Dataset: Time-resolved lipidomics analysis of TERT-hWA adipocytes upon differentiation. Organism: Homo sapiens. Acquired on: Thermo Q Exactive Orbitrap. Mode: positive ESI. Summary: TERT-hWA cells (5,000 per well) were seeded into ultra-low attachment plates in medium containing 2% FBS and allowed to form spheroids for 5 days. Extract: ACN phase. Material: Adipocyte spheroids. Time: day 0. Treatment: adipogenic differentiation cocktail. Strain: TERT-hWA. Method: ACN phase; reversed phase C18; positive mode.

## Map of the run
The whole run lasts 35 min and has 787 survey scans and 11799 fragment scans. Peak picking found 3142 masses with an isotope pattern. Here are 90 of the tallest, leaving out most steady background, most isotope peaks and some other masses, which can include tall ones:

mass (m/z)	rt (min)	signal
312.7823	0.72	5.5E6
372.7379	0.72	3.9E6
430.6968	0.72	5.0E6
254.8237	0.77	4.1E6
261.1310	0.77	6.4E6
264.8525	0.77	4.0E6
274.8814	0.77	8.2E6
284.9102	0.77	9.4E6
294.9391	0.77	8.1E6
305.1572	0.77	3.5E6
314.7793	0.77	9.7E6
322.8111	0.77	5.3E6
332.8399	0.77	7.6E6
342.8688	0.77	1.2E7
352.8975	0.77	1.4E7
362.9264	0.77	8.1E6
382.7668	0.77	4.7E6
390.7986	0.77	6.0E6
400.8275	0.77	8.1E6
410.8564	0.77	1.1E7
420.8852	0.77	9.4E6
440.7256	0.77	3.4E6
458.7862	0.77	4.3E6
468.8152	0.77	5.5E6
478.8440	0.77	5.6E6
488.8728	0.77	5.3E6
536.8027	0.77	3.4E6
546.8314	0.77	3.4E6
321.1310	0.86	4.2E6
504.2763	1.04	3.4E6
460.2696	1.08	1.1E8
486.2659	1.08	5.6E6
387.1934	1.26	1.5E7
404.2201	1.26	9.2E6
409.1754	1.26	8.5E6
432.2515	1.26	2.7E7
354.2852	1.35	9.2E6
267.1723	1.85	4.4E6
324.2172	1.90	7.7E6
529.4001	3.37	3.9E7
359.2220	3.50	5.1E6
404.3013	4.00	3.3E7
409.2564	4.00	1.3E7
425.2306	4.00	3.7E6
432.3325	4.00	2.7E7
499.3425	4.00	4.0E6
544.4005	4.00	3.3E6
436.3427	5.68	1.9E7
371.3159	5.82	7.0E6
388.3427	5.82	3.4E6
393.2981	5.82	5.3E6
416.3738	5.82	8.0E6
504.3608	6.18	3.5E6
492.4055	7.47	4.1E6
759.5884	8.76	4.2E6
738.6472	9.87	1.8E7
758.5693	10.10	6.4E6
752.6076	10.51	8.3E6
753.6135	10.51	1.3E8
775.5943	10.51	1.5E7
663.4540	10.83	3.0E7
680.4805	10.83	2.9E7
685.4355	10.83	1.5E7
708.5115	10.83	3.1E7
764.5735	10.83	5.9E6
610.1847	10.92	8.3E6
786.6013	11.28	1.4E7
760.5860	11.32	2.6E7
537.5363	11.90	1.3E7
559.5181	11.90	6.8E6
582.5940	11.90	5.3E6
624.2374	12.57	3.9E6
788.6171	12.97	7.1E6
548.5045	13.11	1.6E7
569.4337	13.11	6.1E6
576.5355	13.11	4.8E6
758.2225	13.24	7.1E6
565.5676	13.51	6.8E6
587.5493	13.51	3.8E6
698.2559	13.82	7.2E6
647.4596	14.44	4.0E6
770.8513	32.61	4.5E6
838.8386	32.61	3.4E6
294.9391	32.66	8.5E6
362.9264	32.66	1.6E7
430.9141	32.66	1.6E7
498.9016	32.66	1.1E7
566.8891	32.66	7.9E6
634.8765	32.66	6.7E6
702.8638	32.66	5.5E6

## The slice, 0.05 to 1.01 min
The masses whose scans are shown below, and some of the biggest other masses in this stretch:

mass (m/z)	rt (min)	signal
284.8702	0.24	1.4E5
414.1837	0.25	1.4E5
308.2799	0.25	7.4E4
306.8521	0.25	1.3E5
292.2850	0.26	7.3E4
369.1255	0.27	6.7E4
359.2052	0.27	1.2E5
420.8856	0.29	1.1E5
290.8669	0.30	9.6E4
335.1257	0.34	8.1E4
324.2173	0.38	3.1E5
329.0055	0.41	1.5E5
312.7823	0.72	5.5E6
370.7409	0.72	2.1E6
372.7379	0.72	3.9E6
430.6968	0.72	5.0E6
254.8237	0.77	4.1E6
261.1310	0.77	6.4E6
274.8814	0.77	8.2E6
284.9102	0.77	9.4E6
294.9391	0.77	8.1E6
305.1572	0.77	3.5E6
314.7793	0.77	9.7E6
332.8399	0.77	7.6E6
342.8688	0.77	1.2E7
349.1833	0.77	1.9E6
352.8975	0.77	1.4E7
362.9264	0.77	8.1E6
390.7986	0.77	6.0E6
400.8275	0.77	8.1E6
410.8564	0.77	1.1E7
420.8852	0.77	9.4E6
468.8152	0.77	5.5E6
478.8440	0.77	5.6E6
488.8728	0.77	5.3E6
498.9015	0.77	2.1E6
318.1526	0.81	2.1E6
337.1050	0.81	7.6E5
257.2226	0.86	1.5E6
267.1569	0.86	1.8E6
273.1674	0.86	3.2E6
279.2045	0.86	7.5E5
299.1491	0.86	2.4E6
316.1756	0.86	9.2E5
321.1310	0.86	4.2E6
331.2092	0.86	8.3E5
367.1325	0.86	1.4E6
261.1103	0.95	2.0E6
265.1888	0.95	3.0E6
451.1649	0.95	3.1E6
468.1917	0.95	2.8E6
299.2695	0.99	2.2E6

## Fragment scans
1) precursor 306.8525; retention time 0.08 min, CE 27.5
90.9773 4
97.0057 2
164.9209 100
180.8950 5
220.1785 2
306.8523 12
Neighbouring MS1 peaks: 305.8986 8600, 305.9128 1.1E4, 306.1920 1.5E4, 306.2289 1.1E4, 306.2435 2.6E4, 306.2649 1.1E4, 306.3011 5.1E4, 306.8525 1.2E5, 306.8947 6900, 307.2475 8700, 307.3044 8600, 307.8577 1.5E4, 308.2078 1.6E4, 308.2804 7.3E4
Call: Reads as inorganic or metal-containing ion. (p = 0.80)

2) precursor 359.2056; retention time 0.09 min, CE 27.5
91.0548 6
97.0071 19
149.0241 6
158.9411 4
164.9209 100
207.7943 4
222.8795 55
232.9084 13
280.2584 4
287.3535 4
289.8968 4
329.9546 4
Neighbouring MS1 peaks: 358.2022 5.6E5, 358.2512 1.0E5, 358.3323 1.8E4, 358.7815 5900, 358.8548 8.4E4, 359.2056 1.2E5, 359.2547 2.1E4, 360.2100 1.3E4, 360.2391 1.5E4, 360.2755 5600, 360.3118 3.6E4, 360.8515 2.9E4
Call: Ion formula probably C21H28NO4+. The selected precursor is its M+1 isotope peak. The spectrum may be mixed.

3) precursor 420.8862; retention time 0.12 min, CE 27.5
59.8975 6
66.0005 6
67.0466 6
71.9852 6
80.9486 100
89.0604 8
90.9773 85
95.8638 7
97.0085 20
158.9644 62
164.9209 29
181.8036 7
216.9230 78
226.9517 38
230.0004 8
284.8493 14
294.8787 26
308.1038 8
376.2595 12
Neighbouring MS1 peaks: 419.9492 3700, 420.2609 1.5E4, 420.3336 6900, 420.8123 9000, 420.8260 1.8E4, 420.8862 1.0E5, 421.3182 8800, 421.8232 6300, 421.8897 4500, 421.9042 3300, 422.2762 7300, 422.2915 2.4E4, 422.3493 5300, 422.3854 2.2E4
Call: Reads as inorganic or metal-containing ion. (p = 0.80)

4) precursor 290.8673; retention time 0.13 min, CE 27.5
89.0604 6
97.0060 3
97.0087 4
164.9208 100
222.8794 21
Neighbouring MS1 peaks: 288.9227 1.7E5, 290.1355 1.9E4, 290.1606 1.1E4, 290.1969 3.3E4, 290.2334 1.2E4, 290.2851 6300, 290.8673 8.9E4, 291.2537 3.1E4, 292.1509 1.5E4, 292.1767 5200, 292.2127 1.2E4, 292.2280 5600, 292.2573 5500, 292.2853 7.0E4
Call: Reads as inorganic or metal-containing ion. (p = 0.80)

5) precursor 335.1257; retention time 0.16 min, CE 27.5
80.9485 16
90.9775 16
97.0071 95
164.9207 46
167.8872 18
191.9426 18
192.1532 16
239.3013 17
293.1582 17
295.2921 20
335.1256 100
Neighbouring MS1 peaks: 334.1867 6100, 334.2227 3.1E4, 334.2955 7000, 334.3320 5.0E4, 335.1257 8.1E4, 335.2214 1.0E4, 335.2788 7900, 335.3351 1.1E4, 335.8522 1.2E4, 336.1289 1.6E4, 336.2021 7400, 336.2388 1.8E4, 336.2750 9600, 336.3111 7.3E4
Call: The ion is C19H20NaO4+. Another ion of the same compound would help confirm this. Some main peaks are unassigned, so the spectrum may be mixed.

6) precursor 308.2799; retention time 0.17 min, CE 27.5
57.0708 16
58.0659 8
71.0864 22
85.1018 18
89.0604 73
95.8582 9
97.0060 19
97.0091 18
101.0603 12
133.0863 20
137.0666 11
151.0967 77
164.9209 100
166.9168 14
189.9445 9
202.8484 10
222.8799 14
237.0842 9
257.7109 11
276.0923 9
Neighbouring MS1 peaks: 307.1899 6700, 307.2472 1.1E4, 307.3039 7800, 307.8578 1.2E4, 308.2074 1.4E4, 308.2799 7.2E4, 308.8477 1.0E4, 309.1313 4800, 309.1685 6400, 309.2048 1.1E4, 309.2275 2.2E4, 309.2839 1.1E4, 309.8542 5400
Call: C16H38NO4+; most likely C16H34O4 as [M+NH4]+. No structure assigned. (p = 0.84).
Candidates for C16H34O4 [M+NH4]+, with the chance of each: 2-[2-(2-decoxyethoxy)ethoxy]ethanol, CCCCCCCCCCOCCOCCOCCO 21%; 2-[2-(2-decan-2-yloxyethoxy)ethoxy]ethanol, CCCCCCCCC(C)OCCOCCOCCO 16%; 2-[2-[2-(3-methylnonoxy)ethoxy]ethoxy]ethanol, CCCCCCC(C)CCOCCOCCOCCO 3%; 2-[2-(2-decan-3-yloxyethoxy)ethoxy]ethanol, CCCCCCCC(CC)OCCOCCOCCO 3%; something else 57%
Peak assignments: 151.0967: C6H15O4+; 101.0603: C5H9O2+; 85.1018: C6H13+; 71.0864: C5H11+; 57.0708: C4H9+

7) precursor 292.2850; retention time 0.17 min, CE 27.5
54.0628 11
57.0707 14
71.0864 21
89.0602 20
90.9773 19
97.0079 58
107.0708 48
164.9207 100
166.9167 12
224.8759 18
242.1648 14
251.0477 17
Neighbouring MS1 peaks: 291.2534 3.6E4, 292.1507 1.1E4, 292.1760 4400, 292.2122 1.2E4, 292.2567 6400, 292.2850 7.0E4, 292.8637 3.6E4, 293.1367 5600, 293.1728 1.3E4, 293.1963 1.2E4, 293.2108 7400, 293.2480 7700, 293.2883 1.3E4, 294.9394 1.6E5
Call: Ion formula probably C16H38NO3+. Some main peaks are unassigned, so the spectrum may be mixed.

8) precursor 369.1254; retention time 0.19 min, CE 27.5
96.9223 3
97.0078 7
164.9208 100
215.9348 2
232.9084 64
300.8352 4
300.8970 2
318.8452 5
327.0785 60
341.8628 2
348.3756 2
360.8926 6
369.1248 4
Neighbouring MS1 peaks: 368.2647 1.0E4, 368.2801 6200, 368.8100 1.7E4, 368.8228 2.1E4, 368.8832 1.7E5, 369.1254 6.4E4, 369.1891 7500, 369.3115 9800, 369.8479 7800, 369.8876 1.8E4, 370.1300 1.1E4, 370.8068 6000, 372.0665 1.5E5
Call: Ion formula probably C21H22O4P+. This spectrum alone may not be enough to confirm it. Some main peaks are unassigned, so the spectrum may be mixed. The spectrum may be mixed.

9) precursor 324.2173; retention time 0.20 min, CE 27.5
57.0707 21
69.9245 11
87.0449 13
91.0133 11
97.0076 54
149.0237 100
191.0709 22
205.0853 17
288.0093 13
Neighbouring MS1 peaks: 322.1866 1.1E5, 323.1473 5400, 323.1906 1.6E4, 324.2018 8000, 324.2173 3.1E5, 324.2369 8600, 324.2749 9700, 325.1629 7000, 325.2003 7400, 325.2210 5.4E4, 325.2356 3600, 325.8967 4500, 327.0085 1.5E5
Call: The ion is C18H30NO4+. (p = 0.94). Likely class: Benzene and substituted derivatives. A better scan would help confirm this.
Candidates for C18H26O4 [M+NH4]+, with the chance of each: 2-O-heptyl 1-O-propyl benzene-1,2-dicarboxylate, CCCCCCCOC(=O)c1ccccc1C(=O)OCCC 13%; CCCOC(=O)c1ccccc1C(=O)OC(C(C)C)C(C)C 5%; 4-O-heptyl 1-O-propyl benzene-1,4-dicarboxylate, CCCCCCCOC(=O)c1ccc(C(=O)OCCC)cc1 4%; something else 78%
Peak assignments: 149.0237: C8H5O3+; 87.0449: C4H7O2+; 57.0707: C4H9+

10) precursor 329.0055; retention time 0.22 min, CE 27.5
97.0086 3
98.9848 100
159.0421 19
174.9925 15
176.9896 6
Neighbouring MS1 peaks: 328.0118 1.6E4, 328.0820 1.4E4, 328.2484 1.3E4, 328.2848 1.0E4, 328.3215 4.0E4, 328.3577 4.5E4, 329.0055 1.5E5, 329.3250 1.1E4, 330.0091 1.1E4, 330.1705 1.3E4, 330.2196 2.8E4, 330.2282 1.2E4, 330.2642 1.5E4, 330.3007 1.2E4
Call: Ion formula probably C9H19Cl3O4P+. The selected precursor is its M+2 isotope peak.

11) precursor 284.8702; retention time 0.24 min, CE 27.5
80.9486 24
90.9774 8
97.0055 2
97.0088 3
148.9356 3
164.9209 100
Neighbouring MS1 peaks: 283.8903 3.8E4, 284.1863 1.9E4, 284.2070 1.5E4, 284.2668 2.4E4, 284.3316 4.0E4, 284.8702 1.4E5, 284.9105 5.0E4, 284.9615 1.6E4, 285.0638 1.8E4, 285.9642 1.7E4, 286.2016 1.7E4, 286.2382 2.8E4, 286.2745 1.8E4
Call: Reads as inorganic or metal-containing ion. (p = 0.80) The spectrum may be mixed.

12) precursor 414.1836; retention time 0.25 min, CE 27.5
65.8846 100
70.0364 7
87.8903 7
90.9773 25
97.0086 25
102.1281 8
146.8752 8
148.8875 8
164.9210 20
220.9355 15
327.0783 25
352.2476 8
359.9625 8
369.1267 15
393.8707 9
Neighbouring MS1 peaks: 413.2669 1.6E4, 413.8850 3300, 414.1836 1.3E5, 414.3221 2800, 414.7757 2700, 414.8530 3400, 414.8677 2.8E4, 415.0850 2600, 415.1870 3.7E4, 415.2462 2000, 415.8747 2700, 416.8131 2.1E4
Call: Mass differences fit C2H7N to 369.1267. Small ions: 102.1281 C6H16N+.

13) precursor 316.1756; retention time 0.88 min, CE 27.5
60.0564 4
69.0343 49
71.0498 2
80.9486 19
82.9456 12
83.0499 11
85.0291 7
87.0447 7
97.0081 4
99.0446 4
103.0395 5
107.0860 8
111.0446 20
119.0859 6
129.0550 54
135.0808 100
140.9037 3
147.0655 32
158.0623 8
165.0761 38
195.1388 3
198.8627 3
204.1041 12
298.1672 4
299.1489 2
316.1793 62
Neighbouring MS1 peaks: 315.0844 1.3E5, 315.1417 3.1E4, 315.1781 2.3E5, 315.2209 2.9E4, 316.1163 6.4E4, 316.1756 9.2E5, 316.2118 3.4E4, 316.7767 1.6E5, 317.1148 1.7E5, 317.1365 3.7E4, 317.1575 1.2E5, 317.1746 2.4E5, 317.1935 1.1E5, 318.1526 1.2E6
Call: Small ions: 165.0761 C6H13O5+, 147.0655 C6H11O4+, 135.0808 C9H11O+, 129.0550 C6H9O3+, 119.0859 C9H11+, 111.0446 C6H7O2+, 107.0860 C8H11+, 87.0447 C4H7O2+, 85.0291 C4H5O2+.

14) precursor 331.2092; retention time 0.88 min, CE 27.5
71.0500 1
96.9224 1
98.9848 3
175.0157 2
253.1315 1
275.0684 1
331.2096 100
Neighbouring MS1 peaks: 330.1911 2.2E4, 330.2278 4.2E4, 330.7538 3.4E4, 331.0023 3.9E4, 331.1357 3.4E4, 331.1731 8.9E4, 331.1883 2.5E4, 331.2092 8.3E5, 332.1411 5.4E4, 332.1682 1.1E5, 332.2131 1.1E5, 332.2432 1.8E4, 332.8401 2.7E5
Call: Ion formula probably C15H32NaO6+. Another ion of the same compound would help confirm this.

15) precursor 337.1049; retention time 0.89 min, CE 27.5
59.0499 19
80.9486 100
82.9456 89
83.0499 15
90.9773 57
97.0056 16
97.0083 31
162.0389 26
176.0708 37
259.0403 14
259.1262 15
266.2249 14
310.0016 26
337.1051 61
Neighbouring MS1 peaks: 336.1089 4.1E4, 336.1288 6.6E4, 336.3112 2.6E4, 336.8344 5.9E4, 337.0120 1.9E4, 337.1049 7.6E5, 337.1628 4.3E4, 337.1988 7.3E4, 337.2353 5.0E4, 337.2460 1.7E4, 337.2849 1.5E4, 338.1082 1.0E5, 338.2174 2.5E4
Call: The ion is C15H22KO6+. Another ion of the same compound would help confirm this.

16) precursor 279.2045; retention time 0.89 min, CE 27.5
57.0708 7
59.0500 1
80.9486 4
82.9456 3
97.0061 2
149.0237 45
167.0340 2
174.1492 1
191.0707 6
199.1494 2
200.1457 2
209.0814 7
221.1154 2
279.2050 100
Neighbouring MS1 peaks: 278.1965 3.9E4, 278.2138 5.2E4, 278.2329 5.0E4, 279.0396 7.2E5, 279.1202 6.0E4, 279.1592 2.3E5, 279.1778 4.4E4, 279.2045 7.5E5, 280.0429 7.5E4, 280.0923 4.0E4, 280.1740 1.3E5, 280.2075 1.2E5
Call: The ion is C14H28N2NaO2+. Another ion of the same compound would help confirm this. The spectrum may be mixed.

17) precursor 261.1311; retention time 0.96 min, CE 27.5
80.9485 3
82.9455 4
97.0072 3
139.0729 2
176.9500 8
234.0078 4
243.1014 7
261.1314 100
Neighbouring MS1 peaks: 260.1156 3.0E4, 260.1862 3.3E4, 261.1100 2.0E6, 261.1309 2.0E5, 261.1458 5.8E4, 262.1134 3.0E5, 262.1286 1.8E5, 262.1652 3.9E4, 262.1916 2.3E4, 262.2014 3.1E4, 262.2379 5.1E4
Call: The ion is C10H22NaO6+. A better scan would help confirm this. The spectrum may be mixed.

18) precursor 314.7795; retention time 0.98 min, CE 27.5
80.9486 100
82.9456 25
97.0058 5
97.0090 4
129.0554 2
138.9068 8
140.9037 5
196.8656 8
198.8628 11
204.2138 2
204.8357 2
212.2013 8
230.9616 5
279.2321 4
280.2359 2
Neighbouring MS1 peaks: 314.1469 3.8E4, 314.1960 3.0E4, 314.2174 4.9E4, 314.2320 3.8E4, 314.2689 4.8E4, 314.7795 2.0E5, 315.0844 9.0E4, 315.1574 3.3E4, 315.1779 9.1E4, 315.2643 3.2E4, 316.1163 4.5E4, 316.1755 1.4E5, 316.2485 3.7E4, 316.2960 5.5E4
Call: Reads as inorganic or metal-containing ion. (p = 0.80) The spectrum may be mixed.

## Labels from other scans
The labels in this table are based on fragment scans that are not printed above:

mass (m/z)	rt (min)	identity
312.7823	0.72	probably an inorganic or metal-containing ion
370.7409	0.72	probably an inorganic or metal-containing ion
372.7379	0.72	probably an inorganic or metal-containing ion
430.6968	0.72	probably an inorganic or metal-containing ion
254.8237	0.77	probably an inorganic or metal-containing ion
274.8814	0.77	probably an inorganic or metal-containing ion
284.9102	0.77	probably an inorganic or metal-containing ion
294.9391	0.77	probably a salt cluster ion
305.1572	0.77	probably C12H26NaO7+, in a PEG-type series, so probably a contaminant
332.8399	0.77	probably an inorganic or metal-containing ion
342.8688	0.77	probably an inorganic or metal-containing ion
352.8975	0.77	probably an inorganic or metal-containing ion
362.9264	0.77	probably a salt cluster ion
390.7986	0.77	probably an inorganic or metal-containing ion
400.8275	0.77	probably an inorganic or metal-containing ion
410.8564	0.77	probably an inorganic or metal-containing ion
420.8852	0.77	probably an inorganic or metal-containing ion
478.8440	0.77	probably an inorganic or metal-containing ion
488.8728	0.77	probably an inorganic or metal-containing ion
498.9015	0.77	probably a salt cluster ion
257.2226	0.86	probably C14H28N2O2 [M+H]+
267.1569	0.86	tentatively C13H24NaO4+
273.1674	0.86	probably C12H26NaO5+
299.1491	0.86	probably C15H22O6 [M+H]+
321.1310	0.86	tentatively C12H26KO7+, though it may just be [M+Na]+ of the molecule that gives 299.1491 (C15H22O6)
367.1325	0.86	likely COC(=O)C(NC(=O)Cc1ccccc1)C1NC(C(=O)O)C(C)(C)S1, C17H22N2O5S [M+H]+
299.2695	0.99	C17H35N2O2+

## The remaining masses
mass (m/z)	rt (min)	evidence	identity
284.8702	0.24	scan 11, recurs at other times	probably an inorganic or metal-containing ion (perhaps background, or a peak's tail)
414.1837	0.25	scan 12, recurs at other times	not assigned (perhaps background, or a peak's tail)
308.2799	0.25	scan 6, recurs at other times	probably C16H34O4 [M+NH4]+ (perhaps background, or a peak's tail)
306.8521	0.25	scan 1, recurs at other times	probably an inorganic or metal-containing ion (perhaps background, or a peak's tail)
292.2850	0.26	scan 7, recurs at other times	tentatively C16H38NO3+ (the spectrum may be mixed) (perhaps background, or a peak's tail)
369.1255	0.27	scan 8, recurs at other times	tentatively C21H22O4P+ (the spectrum may be mixed) (perhaps background, or a peak's tail)
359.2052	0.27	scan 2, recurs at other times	perhaps an isotope peak of C21H28NO4+ (perhaps background, or a peak's tail)
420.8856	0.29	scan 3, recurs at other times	probably an inorganic or metal-containing ion (perhaps background, or a peak's tail)
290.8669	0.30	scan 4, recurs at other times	probably an inorganic or metal-containing ion (perhaps background, or a peak's tail)
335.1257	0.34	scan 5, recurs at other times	probably C19H20NaO4+ (the spectrum may be mixed) (perhaps background, or a peak's tail)
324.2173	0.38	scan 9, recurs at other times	probably C18H30NO4+ (perhaps background, or a peak's tail)
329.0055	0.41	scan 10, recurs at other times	perhaps an isotope peak of C9H19Cl3O4P+ (perhaps background, or a peak's tail)
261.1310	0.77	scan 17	probably C10H22NaO6+ (the spectrum may be mixed), in a PEG-type series, so probably a contaminant
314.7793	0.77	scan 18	probably an inorganic or metal-containing ion
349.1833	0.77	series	probably a PEG-type polymer or detergent, in a series 44.026 Da apart in neutral mass
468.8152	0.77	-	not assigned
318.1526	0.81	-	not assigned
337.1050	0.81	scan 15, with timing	probably [M+K]+ of the molecule that gives 299.1491 (C15H22O6)
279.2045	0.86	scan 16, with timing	probably [M+Na]+ of the molecule that gives 257.2226 (C14H28N2O2)
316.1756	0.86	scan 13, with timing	probably [M+NH4]+ of the molecule that gives 299.1491 (C15H22O6)
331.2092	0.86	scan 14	tentatively C15H32NaO6+
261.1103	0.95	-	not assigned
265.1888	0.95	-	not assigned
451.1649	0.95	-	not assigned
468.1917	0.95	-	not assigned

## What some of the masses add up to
- At 0.86 min, 3 masses probably come from one molecule, C15H22O6: 299.1491 [M+H]+, 316.1756 [M+NH4]+ and 337.1050 [M+K]+.
- At 0.86 min, 2 masses probably come from one molecule, C14H28N2O2: 257.2226 [M+H]+ and 279.2045 [M+Na]+.